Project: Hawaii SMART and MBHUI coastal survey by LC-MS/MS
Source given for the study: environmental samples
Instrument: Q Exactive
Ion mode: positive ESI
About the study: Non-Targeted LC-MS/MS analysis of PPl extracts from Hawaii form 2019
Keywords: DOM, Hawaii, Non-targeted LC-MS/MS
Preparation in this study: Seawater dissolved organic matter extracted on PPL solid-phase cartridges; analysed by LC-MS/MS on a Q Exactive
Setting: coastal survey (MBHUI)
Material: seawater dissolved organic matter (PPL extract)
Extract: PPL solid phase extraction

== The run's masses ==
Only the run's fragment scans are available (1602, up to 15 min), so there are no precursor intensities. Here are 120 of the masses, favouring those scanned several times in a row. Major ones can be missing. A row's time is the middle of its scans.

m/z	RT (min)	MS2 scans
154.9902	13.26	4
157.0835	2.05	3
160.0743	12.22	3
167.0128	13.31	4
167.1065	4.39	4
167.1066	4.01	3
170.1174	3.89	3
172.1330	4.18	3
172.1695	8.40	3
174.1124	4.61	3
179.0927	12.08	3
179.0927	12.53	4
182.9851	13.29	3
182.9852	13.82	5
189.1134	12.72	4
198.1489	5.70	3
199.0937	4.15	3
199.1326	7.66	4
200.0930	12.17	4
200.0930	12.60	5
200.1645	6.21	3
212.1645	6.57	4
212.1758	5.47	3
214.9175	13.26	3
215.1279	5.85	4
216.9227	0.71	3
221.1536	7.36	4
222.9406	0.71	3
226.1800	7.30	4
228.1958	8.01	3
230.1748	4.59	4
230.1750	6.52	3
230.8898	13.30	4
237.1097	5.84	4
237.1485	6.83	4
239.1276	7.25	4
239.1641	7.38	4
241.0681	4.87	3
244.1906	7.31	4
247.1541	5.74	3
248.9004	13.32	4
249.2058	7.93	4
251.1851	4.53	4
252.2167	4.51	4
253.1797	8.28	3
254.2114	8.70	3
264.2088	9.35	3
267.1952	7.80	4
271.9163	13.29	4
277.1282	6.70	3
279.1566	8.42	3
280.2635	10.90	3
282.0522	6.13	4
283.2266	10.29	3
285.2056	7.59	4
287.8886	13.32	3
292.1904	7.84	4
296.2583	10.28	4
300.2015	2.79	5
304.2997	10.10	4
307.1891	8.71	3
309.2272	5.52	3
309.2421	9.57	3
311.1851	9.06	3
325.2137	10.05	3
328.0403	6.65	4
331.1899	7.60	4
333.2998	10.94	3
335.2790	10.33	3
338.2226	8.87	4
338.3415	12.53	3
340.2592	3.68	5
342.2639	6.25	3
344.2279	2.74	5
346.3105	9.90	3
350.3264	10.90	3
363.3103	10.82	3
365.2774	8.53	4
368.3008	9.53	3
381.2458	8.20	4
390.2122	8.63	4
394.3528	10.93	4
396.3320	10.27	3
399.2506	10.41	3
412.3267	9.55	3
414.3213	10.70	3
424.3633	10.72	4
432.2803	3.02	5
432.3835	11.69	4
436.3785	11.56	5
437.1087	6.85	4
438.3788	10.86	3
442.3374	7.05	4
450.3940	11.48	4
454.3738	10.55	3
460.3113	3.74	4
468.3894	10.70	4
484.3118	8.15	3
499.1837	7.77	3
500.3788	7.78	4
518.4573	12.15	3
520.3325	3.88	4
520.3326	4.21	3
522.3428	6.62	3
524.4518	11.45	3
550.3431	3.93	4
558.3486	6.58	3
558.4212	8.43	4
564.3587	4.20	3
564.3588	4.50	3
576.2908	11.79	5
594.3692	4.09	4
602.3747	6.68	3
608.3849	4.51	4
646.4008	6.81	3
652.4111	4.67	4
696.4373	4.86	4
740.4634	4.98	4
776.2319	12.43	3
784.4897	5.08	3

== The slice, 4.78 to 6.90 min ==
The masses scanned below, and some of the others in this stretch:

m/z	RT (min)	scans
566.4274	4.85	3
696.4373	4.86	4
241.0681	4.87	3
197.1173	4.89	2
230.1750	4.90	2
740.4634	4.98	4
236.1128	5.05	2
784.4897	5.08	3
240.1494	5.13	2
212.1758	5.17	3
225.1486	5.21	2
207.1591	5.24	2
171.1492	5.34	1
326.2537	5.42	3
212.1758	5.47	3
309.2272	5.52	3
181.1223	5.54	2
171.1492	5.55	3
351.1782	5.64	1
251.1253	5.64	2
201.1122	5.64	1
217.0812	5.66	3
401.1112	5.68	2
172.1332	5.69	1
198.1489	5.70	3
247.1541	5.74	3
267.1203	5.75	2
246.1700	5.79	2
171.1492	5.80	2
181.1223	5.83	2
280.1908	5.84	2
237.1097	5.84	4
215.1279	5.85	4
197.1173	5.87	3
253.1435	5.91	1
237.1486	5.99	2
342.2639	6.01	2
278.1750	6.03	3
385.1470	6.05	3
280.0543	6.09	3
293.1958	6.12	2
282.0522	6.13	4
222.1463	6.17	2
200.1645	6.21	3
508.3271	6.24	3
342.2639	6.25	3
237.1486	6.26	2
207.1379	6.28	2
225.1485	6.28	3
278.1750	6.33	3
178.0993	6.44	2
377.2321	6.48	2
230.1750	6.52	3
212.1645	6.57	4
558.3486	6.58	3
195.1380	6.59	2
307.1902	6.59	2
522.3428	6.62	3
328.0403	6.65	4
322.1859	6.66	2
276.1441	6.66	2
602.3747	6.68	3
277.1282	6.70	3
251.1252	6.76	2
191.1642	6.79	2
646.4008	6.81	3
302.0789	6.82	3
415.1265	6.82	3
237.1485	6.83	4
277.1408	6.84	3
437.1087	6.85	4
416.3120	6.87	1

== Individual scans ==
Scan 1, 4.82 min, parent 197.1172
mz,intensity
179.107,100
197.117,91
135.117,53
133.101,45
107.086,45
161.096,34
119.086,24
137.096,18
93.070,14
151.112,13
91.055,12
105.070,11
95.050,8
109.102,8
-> Neutral formula C11H16O3 ([M+H]+); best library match Loliolide, SMILES C12=CC(=O)OC1(C)CC(O)CC2(C)C. No standard was run, so an isomer is possible. (Organoheterocyclic compounds / Benzofurans).
Peak assignments:
91.055: C7H7+ (loss of C4H10O3)
93.070: C7H9+ (loss of C4H8O3)
95.050: C6H7O+ (loss of C5H10O2)
105.070: C8H9+ (loss of C3H8O3)
107.086: C8H11+ (loss of C3H6O3)
109.102: C8H13+ (loss of C3H4O3)
119.086: C9H11+ (loss of C2H6O3)
133.101: C10H13+ (loss of CH2O2 + H2O)
135.117: C10H15+ (loss of CH2O3)
137.096: C9H13O+ (loss of C2H4O2)
151.112: C10H15O+ (loss of CH2O2)
161.096: C11H13O+ (loss of 2 H2O)
179.107: C11H15O2+ (loss of H2O)
197.117: precursor

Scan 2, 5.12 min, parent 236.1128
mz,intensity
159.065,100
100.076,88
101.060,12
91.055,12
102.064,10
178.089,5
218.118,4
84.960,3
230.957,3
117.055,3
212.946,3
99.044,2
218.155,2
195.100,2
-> Composition C9H18NO6+; not identified further.
Peak assignments:
91.055: C7H7+
101.060: C5H9O2+ (loss of C4H9NO4)
159.065: C7H11O4+ (loss of C2H7NO2)

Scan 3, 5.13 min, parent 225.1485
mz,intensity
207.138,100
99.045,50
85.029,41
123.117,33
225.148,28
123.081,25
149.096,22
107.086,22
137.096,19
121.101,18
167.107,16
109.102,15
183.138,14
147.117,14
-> Ion C13H21O3+, likely [M+H]+ of C13H20O3; structure open.
Peak assignments:
85.029: C4H5O2+ (loss of C9H16O)
99.045: C5H7O2+ (loss of C8H14O)
107.086: C8H11+ (loss of C5H10O3)
109.102: C8H13+ (loss of C5H8O3)
123.081: C8H11O+ (loss of C5H10O2)
123.117: C9H15+ (loss of C4H6O3)
137.096: C9H13O+ (loss of C4H8O2)
147.117: C11H15+ (loss of C2H6O3)
149.096: C10H13O+ (loss of C3H8O2)
167.107: C10H15O2+ (loss of C3H6O)
183.138: C11H19O2+ (loss of C2H2O)
207.138: C13H19O2+ (loss of H2O)
225.148: precursor

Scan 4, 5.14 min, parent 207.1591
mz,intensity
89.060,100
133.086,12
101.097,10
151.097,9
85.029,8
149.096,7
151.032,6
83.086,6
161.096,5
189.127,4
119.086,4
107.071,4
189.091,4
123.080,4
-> [M+H]+ of C10H22O4: Triethylene glycol monobutyl ether, CCCCOCCOCCOCCO. Class: Organooxygen compounds.
Peak assignments:
83.086: C6H11+
85.029: C4H5O2+
89.060: C4H9O2+ (piece *CCOCCO)
101.097: C6H13O+ (piece *CCOCCCC)
119.086: C9H11+
133.086: C6H13O3+ (piece *CCOCCOCCO)
151.097: C6H15O4+ (piece *OCCOCCOCCO)
Candidates for C10H22O4 [M+H]+, with the chance of each:
93% Triethylene glycol monobutyl ether, CCCCOCCOCCOCCO
7% something else

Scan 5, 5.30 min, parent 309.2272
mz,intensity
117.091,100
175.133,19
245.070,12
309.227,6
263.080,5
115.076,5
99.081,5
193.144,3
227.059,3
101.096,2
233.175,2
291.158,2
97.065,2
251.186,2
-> Ion C15H33O6+, likely [M+H]+ of C15H32O6; structure open. Class: Organooxygen compounds.
Peak assignments:
99.081: C6H11O+
115.076: C6H11O2+
117.091: C6H13O2+ (loss of C9H20O4)
175.133: C9H19O3+ (loss of C6H14O3)
309.227: precursor
Candidates for C15H32O6 [M+H]+, with the chance of each:
20% PPG (5), CC(O)COC(C)COC(C)COC(C)COC(C)CO
10% OCCCOCCCOCCCOCCCOCCCO
8% CC(O)COCC(C)OC(C)COCC(C)OC(C)CO
5% CC(O)COC(C)COCC(C)OCC(C)OCC(C)O
3% CC(O)COCC(C)OCC(C)OCC(C)OCC(C)O (in silico)
54% something else

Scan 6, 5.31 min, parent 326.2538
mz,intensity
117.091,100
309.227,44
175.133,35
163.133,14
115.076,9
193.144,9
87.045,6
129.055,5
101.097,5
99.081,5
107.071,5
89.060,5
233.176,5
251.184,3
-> Ion C15H36NO6+, likely [M+NH4]+ of C15H32O6; structure open. Class: Organooxygen compounds.
Peak assignments:
87.045: C4H7O2+
89.060: C4H9O2+
99.081: C6H11O+
101.097: C6H13O+
107.071: C4H11O3+
115.076: C6H11O2+
117.091: C6H13O2+
129.055: C6H9O3+
163.133: C8H19O3+ (loss of C7H17NO3)
175.133: C9H19O3+
193.144: C9H21O4+ (loss of C6H15NO2)
233.176: C12H25O4+

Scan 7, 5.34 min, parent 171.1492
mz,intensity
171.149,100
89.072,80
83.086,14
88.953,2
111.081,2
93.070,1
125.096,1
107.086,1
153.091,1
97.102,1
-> Ion C9H19N2O+, likely [M+H]+ of C9H18N2O; structure open.
Peak assignments:
83.086: C6H11+ (loss of C3H8N2O)
89.072: C3H9N2O+ (loss of C6H10)
171.149: precursor
Candidates for C9H18N2O [M+H]+, with the chance of each:
8% 2-amino-N-cyclohexylpropanamide, CC(N)C(=O)NC1CCCCC1
4% 2-(methylamino)-N-(1-methylcyclopentyl)acetamide, CNCC(=O)NC1(C)CCCC1
4% 1-Cyclohexyl-3-ethylurea, CCNC(=O)NC1CCCCC1
84% something else

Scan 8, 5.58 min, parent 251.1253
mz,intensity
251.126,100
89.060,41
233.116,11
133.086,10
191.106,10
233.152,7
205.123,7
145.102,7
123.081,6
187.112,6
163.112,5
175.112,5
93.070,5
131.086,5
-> Ion C12H20NaO4+, likely [M+Na]+ of C12H20O4; structure open.
Peak assignments:
89.060: C4H9O2+ (loss of C8H11NaO2)
93.070: C7H9+ (loss of C5H11NaO4)
123.081: C8H11O+ (loss of C4H9NaO3)
131.086: C10H11+
133.086: C6H13O3+ (loss of C6H7NaO)
145.102: C11H13+
163.112: C11H15O+
175.112: C12H15O+
233.116: C12H18NaO3+ (loss of H2O)
251.126: precursor

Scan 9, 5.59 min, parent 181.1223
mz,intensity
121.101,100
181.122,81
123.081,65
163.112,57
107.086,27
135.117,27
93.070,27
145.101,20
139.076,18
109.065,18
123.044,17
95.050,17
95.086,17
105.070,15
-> Composition C11H17O2+; not identified further.
Peak assignments:
93.070: C7H9+ (loss of C4H8O2)
95.050: C6H7O+ (loss of C5H10O)
95.086: C7H11+ (loss of C4H6O2)
105.070: C8H9+ (loss of C3H8O2)
107.086: C8H11+ (loss of C3H6O2)
109.065: C7H9O+ (loss of C4H8O)
123.044: C7H7O2+ (loss of C4H10)
123.081: C8H11O+ (loss of C3H6O)
135.117: C10H15+ (loss of CH2O2)
139.076: C8H11O2+ (loss of C3H6)
145.101: C11H13+ (loss of 2 H2O)
163.112: C11H15O+ (loss of H2O)
181.122: precursor

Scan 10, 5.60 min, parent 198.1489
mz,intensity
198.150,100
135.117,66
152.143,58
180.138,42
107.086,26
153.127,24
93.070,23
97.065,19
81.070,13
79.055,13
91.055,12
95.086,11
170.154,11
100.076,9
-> Composition C11H20NO2+; not identified further.
Peak assignments:
79.055: C6H7+ (loss of C5H13NO2)
81.070: C6H9+ (loss of C5H11NO2)
91.055: C7H7+
93.070: C7H9+ (loss of C4H11NO2)
95.086: C7H11+ (loss of C4H9NO2)
97.065: C6H9O+ (loss of C5H11NO)
100.076: C5H10NO+ (loss of C6H10O)
107.086: C8H11+ (loss of C3H9NO2)
135.117: C10H15+ (loss of CH5NO2)
152.143: C10H18N+ (loss of CH2O2)
153.127: C10H17O+ (loss of CH3NO)
170.154: C10H20NO+ (loss of CO)
180.138: C11H18NO+ (loss of H2O)
198.150: precursor

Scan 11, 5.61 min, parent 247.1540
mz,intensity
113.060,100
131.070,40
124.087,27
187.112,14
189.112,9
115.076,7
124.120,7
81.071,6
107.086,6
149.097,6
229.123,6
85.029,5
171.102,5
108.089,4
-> Ion C12H23O5+, likely [M+H]+ of C12H22O5; structure open.
Peak assignments:
81.071: C6H9+ (loss of C6H14O5)
85.029: C4H5O2+ (loss of C8H18O3)
107.086: C8H11+
113.060: C6H9O2+ (loss of C6H14O3)
115.076: C6H11O2+ (loss of C6H12O3)
131.070: C6H11O3+ (loss of C6H12O2)
149.097: C10H13O+
171.102: C9H15O3+ (loss of C3H8O2)
189.112: C9H17O4+ (loss of C3H6O)

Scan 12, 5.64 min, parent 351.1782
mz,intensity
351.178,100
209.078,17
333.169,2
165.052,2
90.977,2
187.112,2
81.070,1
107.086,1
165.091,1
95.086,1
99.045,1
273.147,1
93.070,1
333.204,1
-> Precursor loses H2O to 333.169. Fragments with one fitting formula: 107.086 C8H11+, 99.045 C5H7O2+, 95.086 C7H11+, 93.070 C7H9+, 81.070 C6H9+. No confident formula. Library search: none.

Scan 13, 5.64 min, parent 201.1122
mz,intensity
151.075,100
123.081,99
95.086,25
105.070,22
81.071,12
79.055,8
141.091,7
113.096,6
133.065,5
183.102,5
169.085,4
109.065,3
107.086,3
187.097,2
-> Ion C10H17O4+, likely [M+H]+ of C10H16O4; structure open.
Peak assignments:
79.055: C6H7+ (loss of C4H10O4)
81.071: C6H9+ (loss of C4H8O4)
95.086: C7H11+ (loss of C3H6O4)
105.070: C8H9+
113.096: C7H13O+ (loss of C3H4O3)
123.081: C8H11O+ (loss of C2H6O3)
133.065: C9H9O+
141.091: C8H13O2+ (loss of C2H4O2)
151.075: C9H11O2+
183.102: C10H15O3+ (loss of H2O)
Candidates for C10H16O4 [M+H]+, with the chance of each:
13% COC(=O)C1C(CC=O)CC(O)C1C
5% COC(=O)C1CC2CCC1C(O)C2O
4% 2-(4-methoxycarbonylcyclohexyl)acetic acid, COC(=O)C1CCC(CC(=O)O)CC1
3% methyl 5-(5-oxooxolan-2-yl)pentanoate, COC(=O)CCCCC1CCC(=O)O1
75% something else

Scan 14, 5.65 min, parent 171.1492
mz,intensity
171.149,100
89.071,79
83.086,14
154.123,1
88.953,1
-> Ion C9H19N2O+, likely [M+H]+ of C9H18N2O; structure open.
Peak assignments:
83.086: C6H11+ (loss of C3H8N2O)
89.071: C3H9N2O+ (loss of C6H10)
171.149: precursor
Candidates for C9H18N2O [M+H]+, with the chance of each:
8% 2-amino-N-cyclohexylpropanamide, CC(N)C(=O)NC1CCCCC1
4% 2-(methylamino)-N-(1-methylcyclopentyl)acetamide, CNCC(=O)NC1(C)CCCC1
4% 1-Cyclohexyl-3-ethylurea, CCNC(=O)NC1CCCCC1
84% something else

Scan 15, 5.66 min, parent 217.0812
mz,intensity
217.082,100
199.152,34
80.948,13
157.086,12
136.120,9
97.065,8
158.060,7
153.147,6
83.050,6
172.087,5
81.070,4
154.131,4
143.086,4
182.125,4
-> Fragments with one fitting formula: 143.086 C11H11+. No confident formula. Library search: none.

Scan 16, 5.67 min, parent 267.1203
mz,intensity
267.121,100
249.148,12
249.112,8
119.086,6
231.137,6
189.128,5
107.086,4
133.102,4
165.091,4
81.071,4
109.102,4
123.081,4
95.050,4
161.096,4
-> Tentative composition C12H20NaO5+. This spectrum alone may not be enough to confirm it.
Peak assignments:
81.071: C6H9+ (loss of C6H11NaO5)
95.050: C6H7O+ (loss of C6H13NaO4)
107.086: C8H11+ (loss of C4H9NaO5)
109.102: C8H13+ (loss of C4H7NaO5)
119.086: C9H11+
123.081: C8H11O+ (loss of C4H9NaO4)
133.102: C10H13+
161.096: C11H13O+
165.091: C10H13O2+
267.121: precursor

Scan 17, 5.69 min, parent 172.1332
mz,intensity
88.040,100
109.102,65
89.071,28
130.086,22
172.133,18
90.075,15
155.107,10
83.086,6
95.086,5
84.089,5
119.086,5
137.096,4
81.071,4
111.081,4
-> Composition C9H18NO2+; not identified further.
Peak assignments:
83.086: C6H11+ (loss of C3H7NO2)
88.040: C3H6NO2+ (loss of C6H12)
95.086: C7H11+ (loss of C2H7NO2)
109.102: C8H13+ (loss of CH5NO2)
119.086: C9H11+ (loss of 2 H2O + NH3)
130.086: C6H12NO2+ (loss of C3H6)
155.107: C9H15O2+ (loss of NH3)
172.133: precursor

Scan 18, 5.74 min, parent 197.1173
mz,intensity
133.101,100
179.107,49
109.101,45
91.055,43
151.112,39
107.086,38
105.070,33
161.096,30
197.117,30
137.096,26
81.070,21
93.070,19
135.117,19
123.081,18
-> Composition C11H17O3+; not identified further.
Peak assignments:
81.070: C6H9+ (loss of C5H8O3)
91.055: C7H7+ (loss of C4H10O3)
93.070: C7H9+ (loss of C4H8O3)
105.070: C8H9+ (loss of C3H8O3)
107.086: C8H11+ (loss of C3H6O3)
109.101: C8H13+ (loss of C3H4O3)
123.081: C8H11O+ (loss of C3H6O2)
133.101: C10H13+ (loss of CH2O2 + H2O)
135.117: C10H15+ (loss of CH2O3)
137.096: C9H13O+ (loss of C2H4O2)
151.112: C10H15O+ (loss of CH2O2)
161.096: C11H13O+ (loss of 2 H2O)
179.107: C11H15O2+ (loss of H2O)
197.117: precursor
Candidates for C11H16O3 [M+H]+, with the chance of each:
27% Loliolide, CC1(C)CC(O)CC2(C)OC(=O)C=C12
4% 1-oxacyclododec-9-ene-2,12-dione, O=C1CC=CCCCCCCC(=O)O1
69% something else

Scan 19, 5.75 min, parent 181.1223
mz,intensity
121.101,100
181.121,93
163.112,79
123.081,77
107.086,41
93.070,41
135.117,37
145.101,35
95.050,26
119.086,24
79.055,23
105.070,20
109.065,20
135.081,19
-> Tentative: Dihydroactinidiolide (C11H16O2, [M+H]+), CC1(C)CCCC2(C)OC(=O)C=C12, or a close isomer. (Benzofurans).
Peak assignments:
79.055: C6H7+ (loss of C5H10O2)
93.070: C7H9+ (loss of C4H8O2)
105.070: C8H9+ (loss of C3H8O2)
107.086: C8H11+ (loss of C3H6O2)
119.086: C9H11+ (loss of C2H6O2)
123.081: C8H11O+ (loss of C3H6O)
135.117: C10H15+ (loss of CH2O2)
145.101: C11H13+ (loss of 2 H2O)
163.112: C11H15O+ (loss of H2O)
181.121: precursor

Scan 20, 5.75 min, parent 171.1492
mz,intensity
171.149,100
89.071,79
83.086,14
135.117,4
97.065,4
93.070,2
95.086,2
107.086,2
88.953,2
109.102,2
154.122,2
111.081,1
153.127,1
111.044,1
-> Ion C9H19N2O+, likely [M+H]+ of C9H18N2O; structure open.
Peak assignments:
83.086: C6H11+ (loss of C3H8N2O)
89.071: C3H9N2O+ (loss of C6H10)
97.065: C6H9O+ (loss of C3H10N2)
171.149: precursor
Candidates for C9H18N2O [M+H]+, with the chance of each:
25% 3-Cyclohexyl-1,1-dimethylurea, CN(C)C(=O)NC1CCCCC1
5% 1-Cyclohexyl-3-ethylurea, CCNC(=O)NC1CCCCC1
70% something else

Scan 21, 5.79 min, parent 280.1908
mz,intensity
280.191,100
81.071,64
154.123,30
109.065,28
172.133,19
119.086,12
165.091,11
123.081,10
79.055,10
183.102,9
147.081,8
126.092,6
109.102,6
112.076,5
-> Composition C16H26NO3+; not identified further.
Peak assignments:
79.055: C6H7+
81.071: C6H9+ (loss of C10H17NO3)
109.065: C7H9O+ (loss of C9H17NO2)
109.102: C8H13+ (loss of C8H13NO3)
112.076: C6H10NO+ (loss of C10H16O2)
119.086: C9H11+ (loss of C7H15NO3)
123.081: C8H11O+ (loss of C8H15NO2)
126.092: C7H12NO+ (loss of C9H14O2)
147.081: C10H11O+ (loss of C6H15NO2)
154.123: C9H16NO+ (loss of C7H10O2)
165.091: C10H13O2+ (loss of C6H13NO)
172.133: C9H18NO2+ (loss of C7H8O)
183.102: C10H15O3+ (loss of C6H11N)
280.191: precursor

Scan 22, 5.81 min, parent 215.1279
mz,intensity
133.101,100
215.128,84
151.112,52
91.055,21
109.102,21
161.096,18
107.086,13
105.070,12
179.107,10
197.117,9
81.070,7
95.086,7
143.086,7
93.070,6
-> Tentatively the lipid FA 11:2;O2 (C11H18O4, [M+H]+).
Peak assignments:
81.070: C6H9+ (loss of C5H10O4)
91.055: C7H7+
93.070: C7H9+ (loss of C4H10O4)
95.086: C7H11+ (loss of C4H8O4)
105.070: C8H9+
107.086: C8H11+ (loss of C3H8O4)
109.102: C8H13+ (loss of C3H6O4)
133.101: C10H13+
143.086: C11H11+
151.112: C10H15O+ (loss of CH2O2 + H2O)
161.096: C11H13O+ (loss of 3 H2O)
179.107: C11H15O2+ (loss of 2 H2O)
197.117: C11H17O3+ (loss of H2O)
215.128: precursor

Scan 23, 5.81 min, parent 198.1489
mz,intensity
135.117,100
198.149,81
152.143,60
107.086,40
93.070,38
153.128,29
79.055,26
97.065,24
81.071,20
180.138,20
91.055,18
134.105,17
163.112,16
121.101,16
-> Composition C11H20NO2+; not identified further.
Peak assignments:
79.055: C6H7+ (loss of C5H13NO2)
81.071: C6H9+ (loss of C5H11NO2)
91.055: C7H7+
93.070: C7H9+ (loss of C4H11NO2)
97.065: C6H9O+ (loss of C5H11NO)
107.086: C8H11+ (loss of C3H9NO2)
135.117: C10H15+ (loss of CH5NO2)
152.143: C10H18N+ (loss of CH2O2)
153.128: C10H17O+ (loss of CH3NO)
163.112: C11H15O+ (loss of H2O + NH3)
180.138: C11H18NO+ (loss of H2O)
198.149: precursor

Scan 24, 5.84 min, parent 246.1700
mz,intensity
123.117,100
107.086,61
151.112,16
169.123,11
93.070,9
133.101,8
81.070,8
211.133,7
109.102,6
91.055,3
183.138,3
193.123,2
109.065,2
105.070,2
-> Ion C12H24NO4+, likely [M+NH4]+ of C12H20O4; structure open. Class: Prenol lipids.
Peak assignments:
81.070: C6H9+ (loss of C6H15NO4)
93.070: C7H9+
107.086: C8H11+
109.102: C8H13+ (loss of C4H11NO4)
123.117: C9H15+ (loss of C3H9NO4)
133.101: C10H13+
151.112: C10H15O+
169.123: C10H17O2+ (loss of C2H7NO2)
211.133: C12H19O3+ (loss of H2O + NH3)

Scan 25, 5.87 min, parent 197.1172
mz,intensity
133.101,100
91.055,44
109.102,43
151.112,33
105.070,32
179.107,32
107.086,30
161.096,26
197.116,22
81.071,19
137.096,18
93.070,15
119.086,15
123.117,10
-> Appears at about the same time as scan 22, and the two masses fit one molecule, C11H18O4, as [M+H]+ there and [M+H-H2O]+ here. So this ion is probably C11H17O3+.
Peak assignments:
81.071: C6H9+ (loss of C5H8O3)
91.055: C7H7+ (loss of C4H10O3)
93.070: C7H9+ (loss of C4H8O3)
105.070: C8H9+ (loss of C3H8O3)
107.086: C8H11+ (loss of C3H6O3)
109.102: C8H13+ (loss of C3H4O3)
119.086: C9H11+ (loss of C2H6O3)
123.117: C9H15+ (loss of C2H2O3)
133.101: C10H13+ (loss of CH2O2 + H2O)
137.096: C9H13O+ (loss of C2H4O2)
151.112: C10H15O+ (loss of CH2O2)
161.096: C11H13O+ (loss of 2 H2O)
179.107: C11H15O2+ (loss of H2O)
197.116: precursor
Candidates for C11H16O3 [M+H]+, with the chance of each:
27% Loliolide, CC1(C)CC(O)CC2(C)OC(=O)C=C12
4% 1-oxacyclododec-9-ene-2,12-dione, O=C1CC=CCCCCCCC(=O)O1
69% something else

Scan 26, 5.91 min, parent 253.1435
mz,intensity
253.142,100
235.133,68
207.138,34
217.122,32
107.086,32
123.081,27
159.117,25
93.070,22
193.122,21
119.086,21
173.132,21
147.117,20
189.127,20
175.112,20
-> Precursor loses H2O to 235.133, 2 H2O to 217.122, CH2O2 to 207.138, C6H10O4 to 107.086. Fragments with one fitting formula: 123.081 C8H11O+, 119.086 C9H11+, 107.086 C8H11+, 93.070 C7H9+. No confident formula. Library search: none.

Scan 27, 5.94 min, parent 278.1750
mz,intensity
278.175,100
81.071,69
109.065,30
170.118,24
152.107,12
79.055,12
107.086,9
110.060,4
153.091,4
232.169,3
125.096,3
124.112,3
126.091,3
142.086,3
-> Composition C16H24NO3+; not identified further.
Peak assignments:
79.055: C6H7+ (loss of C10H17NO3)
81.071: C6H9+ (loss of C10H15NO3)
107.086: C8H11+ (loss of C8H13NO3)
109.065: C7H9O+ (loss of C9H15NO2)
110.060: C6H8NO+ (loss of C10H16O2)
124.112: C8H14N+ (loss of C8H10O3)
125.096: C8H13O+ (loss of C8H11NO2)
152.107: C9H14NO+ (loss of C7H10O2)
153.091: C9H13O2+ (loss of C7H11NO)
170.118: C9H16NO2+ (loss of C7H8O)
278.175: precursor

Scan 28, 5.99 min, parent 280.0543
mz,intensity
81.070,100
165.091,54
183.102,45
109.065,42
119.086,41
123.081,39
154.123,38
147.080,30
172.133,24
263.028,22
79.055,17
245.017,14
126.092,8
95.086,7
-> Composition C10H19BrNO3+; not identified further.
Peak assignments:
79.055: C6H7+
81.070: C6H9+ (loss of C4H10BrNO3)
95.086: C7H11+ (loss of C3H8BrNO3)
109.065: C7H9O+
119.086: C9H11+
123.081: C8H11O+
147.080: C10H11O+
154.123: C9H16NO+ (loss of CH3BrO2)
172.133: C9H18NO2+ (loss of CHBrO)
245.017: C10H14BrO2+ (loss of H2O + NH3)
263.028: C10H16BrO3+ (loss of NH3)

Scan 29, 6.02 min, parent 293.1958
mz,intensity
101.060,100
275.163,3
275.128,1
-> Ion C14H29O6+, likely [M+H]+ of C14H28O6; structure open.
Peak assignments:
101.060: C5H9O2+ (loss of C9H20O4)
Candidates for C14H28O6 [M+H]+, with the chance of each:
5% CCC(=O)OCCOCCOCCOCCOC(C)C (in silico)
4% CC(=O)OCC(C)OCC(C)OCC(C)OCC(C)O (in silico)
3% CC(=O)OC(C)COC(C)COC(C)COC(C)CO (in silico)
88% something else

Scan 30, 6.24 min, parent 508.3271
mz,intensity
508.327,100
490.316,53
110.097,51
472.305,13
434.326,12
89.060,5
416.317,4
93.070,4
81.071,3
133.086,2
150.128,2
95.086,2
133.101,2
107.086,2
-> Ion C28H46NO7+, likely [M+H]+ of C28H45NO7; structure open.

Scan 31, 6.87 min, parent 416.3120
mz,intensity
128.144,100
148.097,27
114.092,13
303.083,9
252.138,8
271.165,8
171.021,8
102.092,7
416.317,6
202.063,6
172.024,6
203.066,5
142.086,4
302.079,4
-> Candidate ion formulas, none certain: C21H42N3O5+, score 0.76. Top candidate: [M+H]+ of C21H41N3O5. Assuming C21H42N3O5+: fragments: 271.165 C13H23N2O4+, 203.066 C7H11N2O5+, 172.024 C6H6NO5+, 148.097 C6H14NO3+, 142.086 C7H12NO2+, 128.144 C8H18N+, 114.092 C6H12NO+, 102.092 C5H12NO+. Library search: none.

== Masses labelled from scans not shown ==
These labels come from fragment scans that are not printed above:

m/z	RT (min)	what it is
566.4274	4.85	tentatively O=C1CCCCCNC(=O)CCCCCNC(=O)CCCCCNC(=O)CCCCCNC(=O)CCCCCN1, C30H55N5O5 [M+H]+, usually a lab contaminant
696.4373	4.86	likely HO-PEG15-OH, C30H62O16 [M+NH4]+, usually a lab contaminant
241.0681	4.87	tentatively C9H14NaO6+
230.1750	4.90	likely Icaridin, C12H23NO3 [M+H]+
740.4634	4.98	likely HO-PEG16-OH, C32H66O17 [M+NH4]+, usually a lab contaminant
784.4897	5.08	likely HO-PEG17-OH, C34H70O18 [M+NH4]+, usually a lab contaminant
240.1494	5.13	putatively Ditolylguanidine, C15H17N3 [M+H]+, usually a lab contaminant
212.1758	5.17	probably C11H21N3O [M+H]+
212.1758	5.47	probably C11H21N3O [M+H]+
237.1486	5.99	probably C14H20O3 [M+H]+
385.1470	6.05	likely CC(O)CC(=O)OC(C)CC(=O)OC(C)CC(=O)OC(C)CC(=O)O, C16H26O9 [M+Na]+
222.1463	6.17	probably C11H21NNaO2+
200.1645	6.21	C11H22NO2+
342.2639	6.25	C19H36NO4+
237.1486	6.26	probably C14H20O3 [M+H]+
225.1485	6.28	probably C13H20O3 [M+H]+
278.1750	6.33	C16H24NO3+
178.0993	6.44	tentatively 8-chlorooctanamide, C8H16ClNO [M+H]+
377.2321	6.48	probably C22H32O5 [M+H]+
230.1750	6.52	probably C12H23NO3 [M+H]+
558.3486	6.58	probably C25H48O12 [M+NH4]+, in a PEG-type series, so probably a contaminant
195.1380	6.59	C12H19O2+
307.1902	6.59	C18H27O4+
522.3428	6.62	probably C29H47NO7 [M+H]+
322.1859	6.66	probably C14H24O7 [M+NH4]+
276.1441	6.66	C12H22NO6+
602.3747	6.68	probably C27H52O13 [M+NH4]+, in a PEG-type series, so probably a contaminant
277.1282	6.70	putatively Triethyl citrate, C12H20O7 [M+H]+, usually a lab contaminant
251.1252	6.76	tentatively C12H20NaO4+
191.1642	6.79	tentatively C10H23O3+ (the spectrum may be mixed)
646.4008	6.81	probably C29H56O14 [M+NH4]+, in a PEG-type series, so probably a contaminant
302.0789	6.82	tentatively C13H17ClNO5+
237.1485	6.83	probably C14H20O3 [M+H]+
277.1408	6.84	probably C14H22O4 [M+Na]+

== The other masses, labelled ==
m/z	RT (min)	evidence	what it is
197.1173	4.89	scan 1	putatively Loliolide, C11H16O3 [M+H]+
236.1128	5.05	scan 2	C9H18NO6+
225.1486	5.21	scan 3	probably C13H20O3 [M+H]+
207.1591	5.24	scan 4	Triethylene glycol monobutyl ether, C10H22O4 [M+H]+, usually a lab contaminant
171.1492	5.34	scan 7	probably C9H18N2O [M+H]+
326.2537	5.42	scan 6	probably C15H32O6 [M+NH4]+
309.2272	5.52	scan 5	probably C15H32O6 [M+H]+
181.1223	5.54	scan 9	C11H17O2+
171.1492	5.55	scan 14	probably C9H18N2O [M+H]+
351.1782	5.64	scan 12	unknown
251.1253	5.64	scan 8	probably C12H20O4 [M+Na]+
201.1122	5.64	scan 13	probably C10H16O4 [M+H]+
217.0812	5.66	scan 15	unknown
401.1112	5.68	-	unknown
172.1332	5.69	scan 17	C9H18NO2+
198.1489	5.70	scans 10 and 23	C11H20NO2+
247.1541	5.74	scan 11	probably C12H22O5 [M+H]+
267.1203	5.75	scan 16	tentatively C12H20NaO5+
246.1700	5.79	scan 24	probably C12H20O4 [M+NH4]+
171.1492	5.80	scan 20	probably C9H18N2O [M+H]+
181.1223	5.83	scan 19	tentatively Dihydroactinidiolide or an isomer, C11H16O2 [M+H]+
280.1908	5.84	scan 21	C16H26NO3+
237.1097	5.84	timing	probably [M+Na]+ of the molecule that gives 215.1279 (tentatively FA 11:2;O2)
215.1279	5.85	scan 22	tentatively FA 11:2;O2, C11H18O4 [M+H]+
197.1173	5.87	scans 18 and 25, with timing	probably [M+H-H2O]+ of the molecule that gives 215.1279 (tentatively FA 11:2;O2)
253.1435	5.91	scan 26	unknown
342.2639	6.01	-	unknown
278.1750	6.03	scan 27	C16H24NO3+
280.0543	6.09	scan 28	C10H19BrNO3+
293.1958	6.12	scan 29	probably C14H28O6 [M+H]+
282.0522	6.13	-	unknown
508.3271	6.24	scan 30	probably C28H45NO7 [M+H]+
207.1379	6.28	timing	probably [M+H-H2O]+ of the molecule that gives 225.1485 (C13H20O3)
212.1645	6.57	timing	probably [M+H-H2O]+ of the molecule that gives 230.1750 (C12H23NO3)
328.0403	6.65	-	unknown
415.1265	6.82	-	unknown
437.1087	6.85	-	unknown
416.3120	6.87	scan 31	unknown

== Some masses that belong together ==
- At 5.85 min, 3 masses probably come from one molecule, tentatively FA 11:2;O2 (C11H18O4): 215.1279 [M+H]+, 237.1097 [M+Na]+ and 197.1173 [M+H-H2O]+.
- At 6.28 min, 2 masses probably come from one molecule, C13H20O3: 225.1485 [M+H]+ and 207.1379 [M+H-H2O]+.
- At 6.52 min, 2 masses probably come from one molecule, C12H23NO3: 230.1750 [M+H]+ and 212.1645 [M+H-H2O]+.